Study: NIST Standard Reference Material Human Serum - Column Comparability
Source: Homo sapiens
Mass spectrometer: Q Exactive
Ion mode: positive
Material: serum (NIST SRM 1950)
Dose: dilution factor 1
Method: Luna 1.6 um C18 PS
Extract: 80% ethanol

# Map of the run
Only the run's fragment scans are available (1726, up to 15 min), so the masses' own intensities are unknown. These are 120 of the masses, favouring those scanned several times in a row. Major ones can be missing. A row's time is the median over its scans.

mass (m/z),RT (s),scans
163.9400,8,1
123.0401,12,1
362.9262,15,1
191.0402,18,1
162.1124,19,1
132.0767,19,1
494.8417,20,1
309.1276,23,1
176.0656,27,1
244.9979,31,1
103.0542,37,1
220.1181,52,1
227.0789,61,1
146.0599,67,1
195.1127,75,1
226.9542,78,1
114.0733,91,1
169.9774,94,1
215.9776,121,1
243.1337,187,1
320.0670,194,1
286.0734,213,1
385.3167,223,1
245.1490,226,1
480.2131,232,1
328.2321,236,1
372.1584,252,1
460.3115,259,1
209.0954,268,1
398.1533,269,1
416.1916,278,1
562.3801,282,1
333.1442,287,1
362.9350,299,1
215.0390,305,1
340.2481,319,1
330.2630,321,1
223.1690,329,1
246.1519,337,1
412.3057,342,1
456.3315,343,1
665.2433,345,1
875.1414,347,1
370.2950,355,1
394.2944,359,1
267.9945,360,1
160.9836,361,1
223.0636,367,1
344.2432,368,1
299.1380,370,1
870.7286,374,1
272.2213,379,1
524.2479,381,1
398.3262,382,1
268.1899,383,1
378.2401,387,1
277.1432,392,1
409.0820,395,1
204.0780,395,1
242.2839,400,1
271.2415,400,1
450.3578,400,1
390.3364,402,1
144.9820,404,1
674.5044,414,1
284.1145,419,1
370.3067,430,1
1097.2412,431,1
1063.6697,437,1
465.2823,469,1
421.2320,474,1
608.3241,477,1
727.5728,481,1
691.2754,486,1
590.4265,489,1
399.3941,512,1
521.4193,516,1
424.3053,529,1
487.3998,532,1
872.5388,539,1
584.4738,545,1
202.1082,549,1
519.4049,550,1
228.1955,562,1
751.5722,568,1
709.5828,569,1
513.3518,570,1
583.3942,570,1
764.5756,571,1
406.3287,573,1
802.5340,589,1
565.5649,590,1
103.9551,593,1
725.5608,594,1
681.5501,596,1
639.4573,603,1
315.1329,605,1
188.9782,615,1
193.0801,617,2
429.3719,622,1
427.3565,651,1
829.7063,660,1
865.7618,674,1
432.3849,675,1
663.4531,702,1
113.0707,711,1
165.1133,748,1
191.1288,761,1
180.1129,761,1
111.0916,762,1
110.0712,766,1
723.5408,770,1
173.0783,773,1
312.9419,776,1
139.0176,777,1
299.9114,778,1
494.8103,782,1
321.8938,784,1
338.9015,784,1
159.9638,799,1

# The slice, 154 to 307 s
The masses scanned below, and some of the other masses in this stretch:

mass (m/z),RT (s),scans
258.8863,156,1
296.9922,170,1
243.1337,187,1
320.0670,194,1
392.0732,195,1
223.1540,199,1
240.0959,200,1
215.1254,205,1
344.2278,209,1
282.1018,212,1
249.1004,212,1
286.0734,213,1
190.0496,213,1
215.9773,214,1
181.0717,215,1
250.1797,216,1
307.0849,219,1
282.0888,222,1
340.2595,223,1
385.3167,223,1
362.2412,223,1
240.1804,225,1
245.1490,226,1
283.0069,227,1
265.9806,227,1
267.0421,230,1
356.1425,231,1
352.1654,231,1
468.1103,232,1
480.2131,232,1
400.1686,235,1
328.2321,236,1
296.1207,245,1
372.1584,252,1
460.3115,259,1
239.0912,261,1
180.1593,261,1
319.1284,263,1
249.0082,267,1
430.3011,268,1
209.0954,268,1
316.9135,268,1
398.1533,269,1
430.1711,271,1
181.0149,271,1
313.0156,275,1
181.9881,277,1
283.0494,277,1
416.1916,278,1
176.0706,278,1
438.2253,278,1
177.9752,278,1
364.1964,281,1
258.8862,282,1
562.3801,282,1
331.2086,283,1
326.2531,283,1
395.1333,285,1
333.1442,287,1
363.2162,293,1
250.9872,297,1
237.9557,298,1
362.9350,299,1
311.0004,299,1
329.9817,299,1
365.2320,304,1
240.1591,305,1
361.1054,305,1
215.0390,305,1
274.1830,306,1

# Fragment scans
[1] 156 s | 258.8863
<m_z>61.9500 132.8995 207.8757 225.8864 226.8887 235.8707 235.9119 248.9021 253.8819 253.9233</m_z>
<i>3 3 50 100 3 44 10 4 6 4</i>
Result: Likely iron adduct ion: Fe2C4H5NO5+. Confidence 0.76.

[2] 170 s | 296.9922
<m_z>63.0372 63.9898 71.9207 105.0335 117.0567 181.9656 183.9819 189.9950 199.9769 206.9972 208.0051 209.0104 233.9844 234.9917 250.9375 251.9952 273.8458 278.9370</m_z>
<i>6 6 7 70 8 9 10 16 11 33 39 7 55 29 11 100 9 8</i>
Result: Likely iron adduct ion: FeC10H11NO6+. Confidence 0.64.

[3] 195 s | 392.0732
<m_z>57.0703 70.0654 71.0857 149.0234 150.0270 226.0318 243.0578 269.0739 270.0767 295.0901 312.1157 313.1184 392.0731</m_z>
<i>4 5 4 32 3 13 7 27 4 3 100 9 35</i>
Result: C17H18N3O4S2+; most likely C17H17N3O4S2 as [M+H]+. No structure assigned. Confidence 0.90. Class: Benzothiazepines.
Peak assignments: m/z 392.0731 C17H18N3O4S2+ precursor; m/z 312.1157 C17H18N3OS+ loss of SO3; m/z 269.0739 C15H13N2OS+; m/z 243.0578 C13H11N2OS+; m/z 149.0234 C8H5O3+; m/z 70.0654 C4H8N+
Ranked candidates for C17H17N3O4S2 [M+H]+: O=S(=O)(O)Oc1ccc2c(c1)Sc1ccccc1C(N1CCNCC1)=N2 (in silico) 0.19; other 0.81

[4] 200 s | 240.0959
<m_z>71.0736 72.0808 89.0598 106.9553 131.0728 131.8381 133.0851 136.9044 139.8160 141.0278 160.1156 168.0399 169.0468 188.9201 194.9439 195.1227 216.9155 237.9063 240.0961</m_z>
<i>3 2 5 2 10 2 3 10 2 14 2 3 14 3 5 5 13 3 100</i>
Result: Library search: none. No formula scored well. Small ions: 168.0399 C6H6N3O3+, 89.0598 C4H9O2+, 72.0808 C4H10N+.

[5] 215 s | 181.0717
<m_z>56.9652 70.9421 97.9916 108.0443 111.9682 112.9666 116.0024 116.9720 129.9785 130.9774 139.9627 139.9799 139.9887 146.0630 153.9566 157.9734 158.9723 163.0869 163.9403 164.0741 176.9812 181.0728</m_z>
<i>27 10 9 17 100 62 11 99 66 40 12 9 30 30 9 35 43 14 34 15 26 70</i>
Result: Tentative composition C7H9N4O2+. This spectrum alone may not be enough to confirm it. Much of the strong signal is not assigned to this ion.

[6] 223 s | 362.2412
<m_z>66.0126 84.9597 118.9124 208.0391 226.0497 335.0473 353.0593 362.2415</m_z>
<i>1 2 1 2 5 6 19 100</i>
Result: Ion formula C18H33N3NaO3+; adduct and structure open. Another ion of the same compound would help confirm this.

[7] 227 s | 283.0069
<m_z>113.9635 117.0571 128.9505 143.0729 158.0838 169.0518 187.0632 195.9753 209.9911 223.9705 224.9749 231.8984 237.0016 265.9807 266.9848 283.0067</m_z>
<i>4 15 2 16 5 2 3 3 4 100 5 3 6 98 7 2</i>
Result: Tentatively 5-Bromo-tryptophan, NC(Cc1c[nH]c2ccc(Br)cc12)C(=O)O or a related isomer (C11H11BrN2O2, [M+H]+). Confidence 0.51. Class: Indoles and derivatives.
Peak assignments: m/z 283.0067 C11H12BrN2O2+ precursor; m/z 265.9807 C11H9BrNO2+ loss of NH3; m/z 237.0016 C10H10BrN2+ loss of CH2O2; m/z 223.9705 C9H7BrNO+ loss of C2H5NO; m/z 143.0729 C10H9N+•; m/z 117.0571 C8H7N+•
Ranked candidates for C11H11BrN2O2 [M+H]+: 5-Bromo-tryptophan, NC(Cc1c[nH]c2ccc(Br)cc12)C(=O)O 0.22; 2-amino-3-(6-bromo-1H-indol-3-yl)propanoic acid, NC(Cc1c[nH]c2cc(Br)ccc12)C(=O)O 0.18; other 0.60

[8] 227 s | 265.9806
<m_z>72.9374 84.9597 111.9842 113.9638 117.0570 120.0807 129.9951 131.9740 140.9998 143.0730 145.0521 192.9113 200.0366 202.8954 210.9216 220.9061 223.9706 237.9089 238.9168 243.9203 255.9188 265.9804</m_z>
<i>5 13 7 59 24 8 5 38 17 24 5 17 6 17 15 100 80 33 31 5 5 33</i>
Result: Elutes with scan 7, and together they fit one molecule, C11H11BrN2O2, as [M+H]+ there and [M+H-NH3]+ here. From this scan alone: Reads as inorganic or metal-containing ion. Confidence 0.65.

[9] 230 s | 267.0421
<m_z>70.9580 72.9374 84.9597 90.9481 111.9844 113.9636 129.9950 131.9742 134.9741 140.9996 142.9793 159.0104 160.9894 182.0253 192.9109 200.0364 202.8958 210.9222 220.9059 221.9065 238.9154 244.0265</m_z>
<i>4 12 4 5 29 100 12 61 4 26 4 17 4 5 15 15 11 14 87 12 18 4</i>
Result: Likely iron adduct ion: FeC10H15N2O3+. Confidence 0.91.

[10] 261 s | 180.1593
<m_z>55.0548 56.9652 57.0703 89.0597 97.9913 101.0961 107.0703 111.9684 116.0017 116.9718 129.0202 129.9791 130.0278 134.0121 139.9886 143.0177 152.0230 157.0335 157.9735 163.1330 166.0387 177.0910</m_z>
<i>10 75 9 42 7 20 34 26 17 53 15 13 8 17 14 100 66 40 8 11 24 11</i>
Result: Tentative composition C8H22NO3+. Much of the strong signal is not assigned to this ion.

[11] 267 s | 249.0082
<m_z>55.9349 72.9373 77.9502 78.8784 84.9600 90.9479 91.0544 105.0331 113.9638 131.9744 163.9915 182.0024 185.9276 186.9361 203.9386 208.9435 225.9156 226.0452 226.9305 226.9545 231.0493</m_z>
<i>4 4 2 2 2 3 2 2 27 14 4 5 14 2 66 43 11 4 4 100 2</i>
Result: Reads as inorganic or metal-containing ion. Confidence 0.65.

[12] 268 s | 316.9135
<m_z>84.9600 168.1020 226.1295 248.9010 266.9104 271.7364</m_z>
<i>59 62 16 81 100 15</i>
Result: Reads as inorganic or metal-containing ion. A better scan would help confirm this. Confidence 0.78.

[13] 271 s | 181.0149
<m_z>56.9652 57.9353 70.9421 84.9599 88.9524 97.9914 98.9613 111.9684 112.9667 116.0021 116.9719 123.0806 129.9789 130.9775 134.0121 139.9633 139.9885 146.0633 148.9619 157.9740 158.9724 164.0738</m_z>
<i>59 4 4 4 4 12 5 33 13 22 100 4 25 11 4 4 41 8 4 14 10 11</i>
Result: Reads as inorganic or metal-containing ion. Confidence 0.80.

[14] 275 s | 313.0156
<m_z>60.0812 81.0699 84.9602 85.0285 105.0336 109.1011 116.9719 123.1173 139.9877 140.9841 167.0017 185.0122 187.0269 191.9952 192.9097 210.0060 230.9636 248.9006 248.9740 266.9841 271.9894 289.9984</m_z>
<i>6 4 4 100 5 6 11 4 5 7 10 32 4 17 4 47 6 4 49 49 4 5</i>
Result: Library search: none. No formula scored well. Small ions: 109.1011 C8H13+, 85.0285 C4H5O2+, 60.0812 C3H10N+.

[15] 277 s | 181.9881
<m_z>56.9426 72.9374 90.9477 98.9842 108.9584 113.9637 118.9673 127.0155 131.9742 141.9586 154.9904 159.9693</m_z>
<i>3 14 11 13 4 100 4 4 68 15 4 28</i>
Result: Reads as inorganic or metal-containing ion. Confidence 0.80.

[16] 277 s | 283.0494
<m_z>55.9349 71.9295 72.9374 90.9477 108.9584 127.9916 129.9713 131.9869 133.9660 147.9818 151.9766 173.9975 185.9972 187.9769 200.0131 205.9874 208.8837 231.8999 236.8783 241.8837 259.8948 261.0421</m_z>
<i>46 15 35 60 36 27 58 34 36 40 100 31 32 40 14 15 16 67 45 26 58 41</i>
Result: Reads as inorganic or metal-containing ion. Confidence 0.80.

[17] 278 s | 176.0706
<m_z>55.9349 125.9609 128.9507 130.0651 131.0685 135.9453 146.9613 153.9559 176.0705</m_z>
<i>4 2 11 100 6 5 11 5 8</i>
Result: Tentatively Indole-3-acetic acid, O=C(O)Cc1c[nH]c2ccccc12 or a related isomer (C10H9NO2, [M+H]+). Confidence 0.64. Class: Indoles and derivatives.
Peak assignments: m/z 176.0705 C10H10NO2+ precursor; m/z 130.0651 C9H8N+ loss of CH2O2
Ranked candidates for C10H9NO2 [M+H]+: Indole-3-acetic acid, O=C(O)Cc1c[nH]c2ccccc12 0.39; other 0.61

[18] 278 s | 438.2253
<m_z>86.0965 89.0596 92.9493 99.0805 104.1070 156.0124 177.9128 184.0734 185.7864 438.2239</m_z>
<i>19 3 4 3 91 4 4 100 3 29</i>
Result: C19H37NO8P+; most likely C19H36NO8P as [M+H]+. No structure assigned. Confidence 0.82. Class: Glycerophospholipids.
Peak assignments: m/z 438.2239 C19H37NO8P+ precursor; m/z 184.0734 C5H15NO4P+; m/z 104.1070 C5H14NO+; m/z 86.0965 C5H12N+

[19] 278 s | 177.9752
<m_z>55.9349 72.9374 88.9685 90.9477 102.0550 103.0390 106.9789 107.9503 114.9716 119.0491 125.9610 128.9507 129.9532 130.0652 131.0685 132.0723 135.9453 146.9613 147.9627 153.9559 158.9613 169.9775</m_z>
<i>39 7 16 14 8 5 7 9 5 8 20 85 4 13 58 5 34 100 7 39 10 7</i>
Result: Reads as inorganic or metal-containing ion. Confidence 0.80.

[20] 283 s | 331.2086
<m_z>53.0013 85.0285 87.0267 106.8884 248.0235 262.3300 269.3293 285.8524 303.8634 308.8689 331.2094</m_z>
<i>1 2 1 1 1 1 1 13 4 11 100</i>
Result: Ion formula C15H32NaO6+; adduct and structure open. Another ion of the same compound would help confirm this.

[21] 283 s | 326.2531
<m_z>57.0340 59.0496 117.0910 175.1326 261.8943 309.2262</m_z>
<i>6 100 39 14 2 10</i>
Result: Likely PPG (5), CC(O)COC(C)COC(C)COC(C)COC(C)CO (C15H32O6, [M+NH4]+). Confidence 0.71. Class: Organooxygen compounds.
Peak assignments: m/z 309.2262 C15H33O6+ loss of NH3; m/z 175.1326 C9H19O3+; m/z 117.0910 C6H13O2+; m/z 59.0496 C3H7O+; m/z 57.0340 C3H5O+
Ranked candidates for C15H32O6 [M+NH4]+: PPG (5), CC(O)COC(C)COC(C)COC(C)COC(C)CO 0.71; OCCCOCCCOCCCOCCCOCCCO 0.09; CC(O)COCC(C)OC(C)COCC(C)OC(C)CO 0.03; other 0.17

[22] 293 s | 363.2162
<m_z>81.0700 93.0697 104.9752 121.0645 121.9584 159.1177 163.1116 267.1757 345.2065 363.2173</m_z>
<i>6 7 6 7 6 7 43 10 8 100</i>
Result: Likely Hydrocortisone, CC12CCC(=O)C=C1CCC1C2C(O)CC2(C)C1CCC2(O)C(=O)CO (C21H30O5, [M+H]+). Confidence 0.79. Class: Steroids and steroid derivatives.
Peak assignments: m/z 363.2173 C21H31O5+ precursor; m/z 345.2065 C21H29O4+ loss of H2O; m/z 163.1116 C11H15O+; m/z 159.1177 C12H15+; m/z 121.0645 C8H9O+; m/z 93.0697 C7H9+; m/z 81.0700 C6H9+
Ranked candidates for C21H30O5 [M+H]+: Hydrocortisone, CC12CCC(=O)C=C1CCC1C2C(O)CC2(C)C1CCC2(O)C(=O)CO 0.79; COC1(C(=O)O)CCC2C3CCC4=CC(=O)CCC4(C)C3C(O)CC21C 0.07; CC(=O)C1C(O)C(O)C2C3CCC4=CC(=O)CCC4(C)C3C(O)CC12C 0.06; other 0.08

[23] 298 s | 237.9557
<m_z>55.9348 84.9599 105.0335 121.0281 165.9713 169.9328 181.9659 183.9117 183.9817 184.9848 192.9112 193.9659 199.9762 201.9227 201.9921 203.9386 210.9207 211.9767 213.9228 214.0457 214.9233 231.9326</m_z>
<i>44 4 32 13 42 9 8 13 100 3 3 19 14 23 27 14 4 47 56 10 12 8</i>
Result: Reads as inorganic or metal-containing ion. Confidence 0.65.

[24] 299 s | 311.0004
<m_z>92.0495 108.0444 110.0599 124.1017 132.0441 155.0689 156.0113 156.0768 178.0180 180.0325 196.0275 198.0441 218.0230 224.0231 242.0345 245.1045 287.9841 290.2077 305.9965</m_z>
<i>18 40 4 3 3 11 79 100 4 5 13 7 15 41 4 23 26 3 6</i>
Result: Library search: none. No formula scored well. Small ions: 108.0444 C6H6NO+, 92.0495 C6H6N+.

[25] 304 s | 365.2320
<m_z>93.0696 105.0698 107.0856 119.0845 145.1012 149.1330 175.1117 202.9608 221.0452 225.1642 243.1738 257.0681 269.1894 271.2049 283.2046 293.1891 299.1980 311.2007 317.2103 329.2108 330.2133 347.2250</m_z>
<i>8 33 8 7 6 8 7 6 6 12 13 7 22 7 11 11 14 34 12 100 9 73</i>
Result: Tentatively Tetrahydrocortisone, CC12CCC(O)CC1CCC1C2C(=O)CC2(C)C1CCC2(O)C(=O)CO or a related isomer (C21H32O5, [M+H]+). Confidence 0.62. Class: Steroids and steroid derivatives.
Peak assignments: m/z 329.2108 C21H29O3+ loss of 2 H2O; m/z 317.2103 C20H29O3+ loss of CH4O2; m/z 311.2007 C21H27O2+ loss of 3 H2O; m/z 293.1891 C21H25O+; m/z 283.2046 C20H27O+; m/z 271.2049 C19H27O+ loss of C2H6O4; m/z 269.1894 C19H25O+; m/z 243.1738 C17H23O+; m/z 175.1117 C12H15O+; m/z 149.1330 C11H17+; m/z 145.1012 C11H13+; m/z 119.0845 C9H11+; m/z 107.0856 C8H11+; m/z 105.0698 C8H9+; m/z 93.0696 C7H9+
Ranked candidates for C21H32O5 [M+H]+: Tetrahydrocortisone, CC12CCC(O)CC1CCC1C2C(=O)CC2(C)C1CCC2(O)C(=O)CO 0.42; 18-Hydroxy-11-dehydrotetrahydrocorticosterone, CC12CCC(O)CC1CCC1C2C(=O)CC2(CO)C(C(=O)CO)CCC12 0.09; CC12C=CC(=O)CC1CCC1C2CCC2(C)C1C(O)CC2(O)C(O)CO 0.04; CC12C(=CC(=O)CC1O)CCC1C2CCC2(C)C1CCC2(O)C(O)CO 0.04; other 0.41

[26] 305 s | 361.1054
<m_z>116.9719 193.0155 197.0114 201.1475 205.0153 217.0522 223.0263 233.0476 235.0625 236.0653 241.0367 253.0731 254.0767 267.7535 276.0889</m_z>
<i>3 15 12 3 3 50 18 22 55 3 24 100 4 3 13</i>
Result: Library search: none. Formula candidates: C17H18ClN4O3+ 0.19.

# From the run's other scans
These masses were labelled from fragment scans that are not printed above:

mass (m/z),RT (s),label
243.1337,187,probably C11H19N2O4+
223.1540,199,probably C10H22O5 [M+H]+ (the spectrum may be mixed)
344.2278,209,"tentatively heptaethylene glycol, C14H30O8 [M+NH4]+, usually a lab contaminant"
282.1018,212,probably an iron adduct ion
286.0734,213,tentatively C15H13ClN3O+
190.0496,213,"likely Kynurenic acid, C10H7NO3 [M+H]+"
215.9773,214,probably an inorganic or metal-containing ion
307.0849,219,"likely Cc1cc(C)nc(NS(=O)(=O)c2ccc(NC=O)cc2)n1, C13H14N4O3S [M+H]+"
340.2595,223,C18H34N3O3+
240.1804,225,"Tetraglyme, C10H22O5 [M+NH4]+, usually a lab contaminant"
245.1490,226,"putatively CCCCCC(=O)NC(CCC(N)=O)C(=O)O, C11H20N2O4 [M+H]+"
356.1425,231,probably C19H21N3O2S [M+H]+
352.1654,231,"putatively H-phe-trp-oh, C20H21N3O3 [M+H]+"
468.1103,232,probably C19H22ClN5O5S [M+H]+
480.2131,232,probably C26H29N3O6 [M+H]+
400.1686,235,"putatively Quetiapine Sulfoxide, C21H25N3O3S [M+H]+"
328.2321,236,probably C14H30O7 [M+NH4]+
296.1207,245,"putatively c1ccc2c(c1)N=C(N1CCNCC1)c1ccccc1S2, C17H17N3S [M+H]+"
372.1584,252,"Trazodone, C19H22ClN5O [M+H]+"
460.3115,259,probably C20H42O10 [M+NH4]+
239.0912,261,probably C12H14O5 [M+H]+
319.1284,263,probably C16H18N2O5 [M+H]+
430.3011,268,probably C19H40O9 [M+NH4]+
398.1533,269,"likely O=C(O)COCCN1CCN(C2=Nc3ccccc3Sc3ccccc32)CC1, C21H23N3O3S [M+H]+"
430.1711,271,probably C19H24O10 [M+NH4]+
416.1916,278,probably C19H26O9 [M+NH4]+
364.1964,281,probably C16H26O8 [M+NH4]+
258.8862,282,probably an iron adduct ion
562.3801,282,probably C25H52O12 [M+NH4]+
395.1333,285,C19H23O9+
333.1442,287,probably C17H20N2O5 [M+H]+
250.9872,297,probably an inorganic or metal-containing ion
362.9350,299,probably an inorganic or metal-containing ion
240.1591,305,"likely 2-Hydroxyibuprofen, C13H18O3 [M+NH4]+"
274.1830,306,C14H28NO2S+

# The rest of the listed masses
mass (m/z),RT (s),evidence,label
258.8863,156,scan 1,probably an iron adduct ion
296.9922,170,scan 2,probably an iron adduct ion
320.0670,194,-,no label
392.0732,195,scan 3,probably C17H17N3O4S2 [M+H]+
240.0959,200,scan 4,no label
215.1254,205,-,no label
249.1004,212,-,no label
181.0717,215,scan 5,tentatively C7H9N4O2+ (the spectrum may be mixed)
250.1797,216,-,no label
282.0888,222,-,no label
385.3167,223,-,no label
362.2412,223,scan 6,probably C18H33N3NaO3+
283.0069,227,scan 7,"tentatively 5-Bromo-tryptophan or an isomer, C11H11BrN2O2 [M+H]+"
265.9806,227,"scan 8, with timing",probably [M+H-NH3]+ of the molecule that gives 283.0069 (tentatively 5-Bromo-tryptophan or an isomer)
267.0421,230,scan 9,probably an iron adduct ion
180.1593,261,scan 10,tentatively C8H22NO3+ (the spectrum may be mixed)
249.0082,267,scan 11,probably an inorganic or metal-containing ion
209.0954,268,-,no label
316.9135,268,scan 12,probably an inorganic or metal-containing ion
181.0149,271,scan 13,probably an inorganic or metal-containing ion
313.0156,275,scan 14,no label
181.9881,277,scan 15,probably an inorganic or metal-containing ion
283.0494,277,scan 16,probably an inorganic or metal-containing ion
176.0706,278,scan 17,"tentatively Indole-3-acetic acid or an isomer, C10H9NO2 [M+H]+"
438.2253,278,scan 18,probably C19H36NO8P [M+H]+
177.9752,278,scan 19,probably an inorganic or metal-containing ion
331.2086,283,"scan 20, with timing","probably [M+Na]+ of the molecule that gives 326.2531 (likely PPG (5)), usually a lab contaminant"
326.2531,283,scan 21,"likely PPG (5), C15H32O6 [M+NH4]+, usually a lab contaminant"
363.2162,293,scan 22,"likely Hydrocortisone, C21H30O5 [M+H]+"
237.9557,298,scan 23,probably an inorganic or metal-containing ion
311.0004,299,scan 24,no label
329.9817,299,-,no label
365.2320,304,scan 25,"tentatively Tetrahydrocortisone or an isomer, C21H32O5 [M+H]+"
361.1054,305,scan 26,no label
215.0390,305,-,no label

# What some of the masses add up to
- At 227 s, 2 masses probably come from one molecule, tentatively 5-Bromo-tryptophan or an isomer (C11H11BrN2O2): 283.0069 [M+H]+ and 265.9806 [M+H-NH3]+.
- At 283 s, 2 masses probably come from one molecule, likely PPG (5) (C15H32O6), usually a lab contaminant: 326.2531 [M+NH4]+ and 331.2086 [M+Na]+.